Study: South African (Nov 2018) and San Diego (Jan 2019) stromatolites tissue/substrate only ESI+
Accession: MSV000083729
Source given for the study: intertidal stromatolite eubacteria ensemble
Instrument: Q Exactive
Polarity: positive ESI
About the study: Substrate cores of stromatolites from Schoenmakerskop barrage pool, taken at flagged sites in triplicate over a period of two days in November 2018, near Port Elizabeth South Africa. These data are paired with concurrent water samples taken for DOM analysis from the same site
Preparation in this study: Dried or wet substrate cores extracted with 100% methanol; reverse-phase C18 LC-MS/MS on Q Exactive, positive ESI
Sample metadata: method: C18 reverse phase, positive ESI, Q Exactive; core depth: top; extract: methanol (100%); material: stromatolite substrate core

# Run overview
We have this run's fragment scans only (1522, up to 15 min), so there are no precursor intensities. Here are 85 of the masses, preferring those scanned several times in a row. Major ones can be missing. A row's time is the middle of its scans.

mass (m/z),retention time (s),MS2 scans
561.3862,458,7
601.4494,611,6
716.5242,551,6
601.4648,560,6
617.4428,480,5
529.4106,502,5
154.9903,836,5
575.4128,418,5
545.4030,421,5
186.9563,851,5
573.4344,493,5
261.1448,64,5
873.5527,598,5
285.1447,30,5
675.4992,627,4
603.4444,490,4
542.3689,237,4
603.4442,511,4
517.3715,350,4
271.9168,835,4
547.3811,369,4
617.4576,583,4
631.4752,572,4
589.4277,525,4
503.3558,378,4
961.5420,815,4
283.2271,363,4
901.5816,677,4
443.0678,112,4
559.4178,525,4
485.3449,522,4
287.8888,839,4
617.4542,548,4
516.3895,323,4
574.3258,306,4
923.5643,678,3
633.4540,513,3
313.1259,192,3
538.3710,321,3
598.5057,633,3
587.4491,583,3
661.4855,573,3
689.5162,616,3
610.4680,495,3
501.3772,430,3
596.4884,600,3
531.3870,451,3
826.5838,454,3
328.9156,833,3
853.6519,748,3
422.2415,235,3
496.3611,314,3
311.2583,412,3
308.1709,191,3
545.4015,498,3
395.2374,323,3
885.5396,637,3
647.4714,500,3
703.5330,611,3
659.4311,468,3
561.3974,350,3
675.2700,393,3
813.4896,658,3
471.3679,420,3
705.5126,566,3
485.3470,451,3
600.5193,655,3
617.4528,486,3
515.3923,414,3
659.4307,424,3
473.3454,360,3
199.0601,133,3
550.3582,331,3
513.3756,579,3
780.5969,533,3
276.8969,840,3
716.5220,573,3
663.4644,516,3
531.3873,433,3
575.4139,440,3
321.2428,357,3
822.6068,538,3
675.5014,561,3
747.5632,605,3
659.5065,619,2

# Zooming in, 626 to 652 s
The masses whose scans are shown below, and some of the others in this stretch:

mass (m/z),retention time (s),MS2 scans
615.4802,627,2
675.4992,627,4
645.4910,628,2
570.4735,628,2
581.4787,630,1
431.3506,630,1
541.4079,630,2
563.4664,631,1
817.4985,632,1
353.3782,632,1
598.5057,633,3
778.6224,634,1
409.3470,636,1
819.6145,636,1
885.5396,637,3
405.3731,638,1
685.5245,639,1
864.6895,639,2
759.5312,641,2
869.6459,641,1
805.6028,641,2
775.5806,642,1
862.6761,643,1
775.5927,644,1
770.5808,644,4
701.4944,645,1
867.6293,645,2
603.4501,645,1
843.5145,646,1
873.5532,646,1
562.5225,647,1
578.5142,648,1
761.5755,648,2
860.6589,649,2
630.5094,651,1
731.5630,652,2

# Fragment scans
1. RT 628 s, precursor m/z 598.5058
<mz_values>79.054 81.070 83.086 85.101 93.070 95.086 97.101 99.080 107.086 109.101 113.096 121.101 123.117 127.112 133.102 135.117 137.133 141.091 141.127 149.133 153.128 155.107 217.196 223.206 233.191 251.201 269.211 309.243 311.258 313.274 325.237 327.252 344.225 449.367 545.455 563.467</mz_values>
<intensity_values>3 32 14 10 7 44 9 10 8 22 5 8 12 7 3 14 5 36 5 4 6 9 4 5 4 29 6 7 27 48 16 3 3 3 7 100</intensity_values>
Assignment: Best ion formula, uncertain: C35H68NO6+.
Annotated peaks: 81.070 C6H9+; 83.086 C6H11+; 85.101 C6H13+; 93.070 C7H9+; 95.086 C7H11+; 97.101 C7H13+; 99.080 C6H11O+; 107.086 C8H11+; 109.101 C8H13+; 113.096 C7H13O+; 121.101 C9H13+; 123.117 C9H15+; 127.112 C8H15O+; 135.117 C10H15+; 137.133 C10H17+; 141.091 C8H13O2+; 141.127 C9H17O+; 153.128 C10H17O+; 155.107 C9H15O2+; 223.206 C15H27O+; 251.201 C16H27O2+; 269.211 C16H29O3+; 309.243 C19H33O3+; 311.258 C19H35O3+; 313.274 C19H37O3+; 325.237 C19H33O4+; 545.455 C35H61O4+ (loss of 2 H2O + NH3); 563.467 C35H63O5+ (loss of H2O + NH3)

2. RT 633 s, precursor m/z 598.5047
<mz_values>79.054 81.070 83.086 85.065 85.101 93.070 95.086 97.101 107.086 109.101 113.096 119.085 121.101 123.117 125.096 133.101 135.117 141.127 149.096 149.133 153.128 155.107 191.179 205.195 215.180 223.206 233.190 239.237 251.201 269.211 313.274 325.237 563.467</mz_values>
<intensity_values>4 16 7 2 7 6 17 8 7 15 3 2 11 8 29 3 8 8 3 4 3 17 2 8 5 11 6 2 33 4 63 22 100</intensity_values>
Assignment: Ion formula C35H68NO6+; adduct and structure open. Class: Glycerolipids.
Annotated peaks: 79.054 C6H7+; 81.070 C6H9+; 83.086 C6H11+; 85.101 C6H13+; 93.070 C7H9+; 95.086 C7H11+; 97.101 C7H13+; 107.086 C8H11+; 109.101 C8H13+; 121.101 C9H13+; 123.117 C9H15+; 125.096 C8H13O+; 135.117 C10H15+; 141.127 C9H17O+; 155.107 C9H15O2+; 205.195 C15H25+; 215.180 C16H23+; 223.206 C15H27O+; 233.190 C16H25O+; 251.201 C16H27O2+; 313.274 C19H37O3+; 325.237 C19H33O4+; 563.467 C35H63O5+ (loss of H2O + NH3)

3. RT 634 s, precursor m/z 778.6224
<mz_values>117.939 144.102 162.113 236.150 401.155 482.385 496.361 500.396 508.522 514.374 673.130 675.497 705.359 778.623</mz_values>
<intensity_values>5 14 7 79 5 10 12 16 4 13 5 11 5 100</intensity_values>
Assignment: Best ion formula, uncertain: C46H84NO8+.
Annotated peaks: 144.102 C7H14NO2+; 162.113 C7H16NO3+; 236.150 C10H22NO5+; 482.385 C28H52NO5+; 496.361 C28H50NO6+; 500.396 C28H54NO6+; 514.374 C28H52NO7+; 778.623 C46H84NO8+ precursor

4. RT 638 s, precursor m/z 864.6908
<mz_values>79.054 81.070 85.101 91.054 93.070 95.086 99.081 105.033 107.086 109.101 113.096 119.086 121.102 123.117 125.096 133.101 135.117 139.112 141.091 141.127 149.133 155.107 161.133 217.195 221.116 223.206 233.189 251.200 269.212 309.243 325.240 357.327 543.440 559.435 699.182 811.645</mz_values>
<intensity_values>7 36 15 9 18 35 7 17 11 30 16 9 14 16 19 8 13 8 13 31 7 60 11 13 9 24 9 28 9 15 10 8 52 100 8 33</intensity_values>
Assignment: Low-mass fragments fit 161.133 C12H17+, 155.107 C9H15O2+, 149.133 C11H17+, 141.091 C8H13O2+, 139.112 C9H15O+, 135.117 C10H15+, 133.101 C10H13+, 125.096 C8H13O+, 123.117 C9H15+, 121.102 C9H13+, 119.086 C9H11+, 113.096 C7H13O+, 109.101 C8H13+, 107.086 C8H11+, 99.081 C6H11O+, 95.086 C7H11+, 93.070 C7H9+, 91.054 C7H7+, 85.101 C6H13+, 81.070 C6H9+, 79.054 C6H7+. No confident formula. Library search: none.

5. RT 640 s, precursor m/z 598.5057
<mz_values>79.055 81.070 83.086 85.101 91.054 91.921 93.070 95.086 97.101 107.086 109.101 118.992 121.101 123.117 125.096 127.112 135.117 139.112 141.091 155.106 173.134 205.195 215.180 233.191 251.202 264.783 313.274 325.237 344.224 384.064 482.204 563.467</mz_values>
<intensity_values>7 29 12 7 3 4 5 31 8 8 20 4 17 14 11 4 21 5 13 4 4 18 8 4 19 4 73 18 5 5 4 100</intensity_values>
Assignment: Best ion formula, uncertain: C35H68NO6+.
Annotated peaks: 79.055 C6H7+; 81.070 C6H9+; 83.086 C6H11+; 85.101 C6H13+; 93.070 C7H9+; 95.086 C7H11+; 97.101 C7H13+; 107.086 C8H11+; 109.101 C8H13+; 121.101 C9H13+; 123.117 C9H15+; 125.096 C8H13O+; 135.117 C10H15+; 139.112 C9H15O+; 141.091 C8H13O2+; 205.195 C15H25+; 215.180 C16H23+; 233.191 C16H25O+; 251.202 C16H27O2+; 313.274 C19H37O3+; 325.237 C19H33O4+; 563.467 C35H63O5+ (loss of H2O + NH3)

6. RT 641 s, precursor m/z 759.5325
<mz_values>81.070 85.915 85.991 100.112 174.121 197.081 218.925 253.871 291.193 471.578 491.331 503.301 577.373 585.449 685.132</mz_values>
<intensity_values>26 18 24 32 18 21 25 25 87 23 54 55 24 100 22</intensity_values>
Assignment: Low-mass fragments fit 100.112 C6H14N+, 81.070 C6H9+. No confident formula. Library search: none.

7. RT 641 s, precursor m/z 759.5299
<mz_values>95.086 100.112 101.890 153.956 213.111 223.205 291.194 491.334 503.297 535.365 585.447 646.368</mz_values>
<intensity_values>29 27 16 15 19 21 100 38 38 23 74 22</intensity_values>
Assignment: Low-mass fragments fit 100.112 C6H14N+, 95.086 C7H11+. Ranked ion formulas (unconfirmed): C40H76N2O9P+, score 0.15. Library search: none.

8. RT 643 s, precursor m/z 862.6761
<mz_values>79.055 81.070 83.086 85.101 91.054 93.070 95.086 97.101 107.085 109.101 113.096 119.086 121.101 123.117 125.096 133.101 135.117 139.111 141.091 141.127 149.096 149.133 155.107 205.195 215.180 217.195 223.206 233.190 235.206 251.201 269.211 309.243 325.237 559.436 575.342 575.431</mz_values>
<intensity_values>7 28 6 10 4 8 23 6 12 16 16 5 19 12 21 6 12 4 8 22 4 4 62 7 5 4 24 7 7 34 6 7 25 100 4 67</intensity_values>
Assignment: Low-mass fragments fit 155.107 C9H15O2+, 135.117 C10H15+, 133.101 C10H13+, 123.117 C9H15+, 121.101 C9H13+, 113.096 C7H13O+, 109.101 C8H13+, 107.085 C8H11+, 97.101 C7H13+, 95.086 C7H11+, 93.070 C7H9+, 85.101 C6H13+, 83.086 C6H11+, 81.070 C6H9+, 79.055 C6H7+. No confident formula. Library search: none.

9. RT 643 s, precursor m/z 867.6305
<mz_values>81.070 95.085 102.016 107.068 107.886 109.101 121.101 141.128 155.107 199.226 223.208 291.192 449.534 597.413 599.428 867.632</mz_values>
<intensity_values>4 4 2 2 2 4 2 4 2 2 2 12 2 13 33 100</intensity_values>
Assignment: Low-mass fragments fit 141.128 C9H17O+, 121.101 C9H13+, 109.101 C8H13+, 95.085 C7H11+, 81.070 C6H9+. No confident formula. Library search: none.

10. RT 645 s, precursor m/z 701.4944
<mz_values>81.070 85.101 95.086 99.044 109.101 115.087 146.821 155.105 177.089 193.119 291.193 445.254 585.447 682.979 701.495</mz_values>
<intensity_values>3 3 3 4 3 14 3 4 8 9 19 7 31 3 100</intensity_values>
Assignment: Low-mass fragments fit 115.087 C5H11N2O+, 109.101 C8H13+, 95.086 C7H11+, 85.101 C6H13+, 81.070 C6H9+. No confident formula. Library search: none.

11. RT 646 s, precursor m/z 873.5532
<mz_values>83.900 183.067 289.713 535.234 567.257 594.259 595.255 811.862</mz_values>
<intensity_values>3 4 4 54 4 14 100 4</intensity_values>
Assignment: C54H73N4O6+; most likely C54H72N4O6 as [M+H]+. No structure assigned.
Annotated peaks: 535.234 C32H31N4O4+; 594.259 C35H36N3O6+; 595.255 C34H35N4O6+

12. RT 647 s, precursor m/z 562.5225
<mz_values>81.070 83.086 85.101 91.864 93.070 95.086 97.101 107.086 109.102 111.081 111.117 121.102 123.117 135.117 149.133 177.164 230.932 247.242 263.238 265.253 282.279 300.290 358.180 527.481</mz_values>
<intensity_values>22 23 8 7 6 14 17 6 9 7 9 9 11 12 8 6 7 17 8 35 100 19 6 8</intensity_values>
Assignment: Best ion formula, uncertain: C36H68NO3+. A better scan would help confirm this.
Annotated peaks: 81.070 C6H9+; 83.086 C6H11+; 85.101 C6H13+; 93.070 C7H9+; 95.086 C7H11+; 97.101 C7H13+; 107.086 C8H11+; 109.102 C8H13+; 111.081 C7H11O+; 111.117 C8H15+; 121.102 C9H13+; 123.117 C9H15+; 135.117 C10H15+; 149.133 C11H17+; 177.164 C13H21+; 247.242 C18H31+; 263.238 C18H31O+; 265.253 C18H33O+; 282.279 C18H36NO+; 300.290 C18H38NO2+; 527.481 C36H63O2+ (loss of H2O + NH3)

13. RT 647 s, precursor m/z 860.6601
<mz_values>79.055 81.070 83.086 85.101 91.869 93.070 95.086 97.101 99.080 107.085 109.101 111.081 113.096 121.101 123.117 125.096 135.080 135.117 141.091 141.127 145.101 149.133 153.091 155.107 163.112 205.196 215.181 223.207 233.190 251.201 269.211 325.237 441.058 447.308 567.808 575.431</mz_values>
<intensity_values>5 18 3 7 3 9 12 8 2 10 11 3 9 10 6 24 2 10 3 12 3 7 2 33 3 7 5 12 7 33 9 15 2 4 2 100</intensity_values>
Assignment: Low-mass fragments fit 155.107 C9H15O2+, 149.133 C11H17+, 135.117 C10H15+, 125.096 C8H13O+, 123.117 C9H15+, 121.101 C9H13+, 109.101 C8H13+, 107.085 C8H11+, 97.101 C7H13+, 95.086 C7H11+, 93.070 C7H9+, 85.101 C6H13+, 81.070 C6H9+, 79.055 C6H7+. No confident formula. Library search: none.

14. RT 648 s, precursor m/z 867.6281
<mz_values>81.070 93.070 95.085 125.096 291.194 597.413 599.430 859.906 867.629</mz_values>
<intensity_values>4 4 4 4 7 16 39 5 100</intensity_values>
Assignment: Low-mass fragments fit 95.085 C7H11+, 93.070 C7H9+, 81.070 C6H9+. No confident formula. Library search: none.

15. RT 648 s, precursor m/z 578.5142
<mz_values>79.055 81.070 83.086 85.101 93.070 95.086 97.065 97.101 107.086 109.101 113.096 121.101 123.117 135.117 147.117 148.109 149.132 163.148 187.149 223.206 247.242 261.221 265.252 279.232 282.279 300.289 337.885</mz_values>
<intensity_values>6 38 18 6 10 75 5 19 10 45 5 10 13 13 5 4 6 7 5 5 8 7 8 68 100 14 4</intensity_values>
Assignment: Best ion formula, uncertain: C36H68NO4+.
Annotated peaks: 79.055 C6H7+; 81.070 C6H9+; 83.086 C6H11+; 85.101 C6H13+; 93.070 C7H9+; 95.086 C7H11+; 97.065 C6H9O+; 97.101 C7H13+; 107.086 C8H11+; 109.101 C8H13+; 113.096 C7H13O+; 121.101 C9H13+; 123.117 C9H15+; 135.117 C10H15+; 147.117 C11H15+; 149.132 C11H17+; 163.148 C12H19+; 187.149 C14H19+; 223.206 C15H27O+; 247.242 C18H31+; 261.221 C18H29O+; 265.252 C18H33O+; 279.232 C18H31O2+; 282.279 C18H36NO+; 300.289 C18H38NO2+

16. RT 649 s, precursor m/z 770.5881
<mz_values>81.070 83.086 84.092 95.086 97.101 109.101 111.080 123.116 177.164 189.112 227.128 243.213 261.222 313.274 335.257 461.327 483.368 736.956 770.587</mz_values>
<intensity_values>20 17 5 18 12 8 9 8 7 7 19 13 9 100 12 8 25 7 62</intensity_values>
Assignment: Low-mass fragments fit 123.116 C9H15+, 109.101 C8H13+, 97.101 C7H13+, 95.086 C7H11+, 83.086 C6H11+, 81.070 C6H9+. No confident formula. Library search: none.

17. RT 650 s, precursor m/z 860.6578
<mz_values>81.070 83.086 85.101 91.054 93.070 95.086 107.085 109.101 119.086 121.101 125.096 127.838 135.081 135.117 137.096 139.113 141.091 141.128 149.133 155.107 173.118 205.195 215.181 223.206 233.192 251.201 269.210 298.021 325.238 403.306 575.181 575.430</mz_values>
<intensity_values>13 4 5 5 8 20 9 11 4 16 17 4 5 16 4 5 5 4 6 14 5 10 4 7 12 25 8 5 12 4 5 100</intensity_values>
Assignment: Low-mass fragments fit 155.107 C9H15O2+, 149.133 C11H17+, 135.117 C10H15+, 121.101 C9H13+, 109.101 C8H13+, 107.085 C8H11+, 95.086 C7H11+, 93.070 C7H9+, 81.070 C6H9+. No confident formula. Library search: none.

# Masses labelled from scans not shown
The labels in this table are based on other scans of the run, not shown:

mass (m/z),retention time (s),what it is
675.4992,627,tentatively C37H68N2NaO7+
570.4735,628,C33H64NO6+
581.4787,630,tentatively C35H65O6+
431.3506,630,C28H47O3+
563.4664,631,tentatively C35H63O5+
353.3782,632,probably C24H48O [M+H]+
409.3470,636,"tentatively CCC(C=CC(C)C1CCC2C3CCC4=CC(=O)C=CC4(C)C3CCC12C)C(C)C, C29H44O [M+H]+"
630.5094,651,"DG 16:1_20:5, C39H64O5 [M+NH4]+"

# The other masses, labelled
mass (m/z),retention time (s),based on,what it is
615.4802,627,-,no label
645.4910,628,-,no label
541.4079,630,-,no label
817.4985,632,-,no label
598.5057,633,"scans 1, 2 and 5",tentatively C35H68NO6+
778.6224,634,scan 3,tentatively C46H84NO8+
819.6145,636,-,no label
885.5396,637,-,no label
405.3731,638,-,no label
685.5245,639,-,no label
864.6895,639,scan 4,no label
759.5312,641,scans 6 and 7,no label
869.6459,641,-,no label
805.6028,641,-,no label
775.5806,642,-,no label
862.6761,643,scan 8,no label
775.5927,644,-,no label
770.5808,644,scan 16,no label
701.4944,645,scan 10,no label
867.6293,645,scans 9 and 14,no label
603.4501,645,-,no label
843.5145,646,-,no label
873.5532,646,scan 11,probably C54H72N4O6 [M+H]+
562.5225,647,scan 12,tentatively C36H68NO3+
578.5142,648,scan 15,tentatively C36H68NO4+
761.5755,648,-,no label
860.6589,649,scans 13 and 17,no label
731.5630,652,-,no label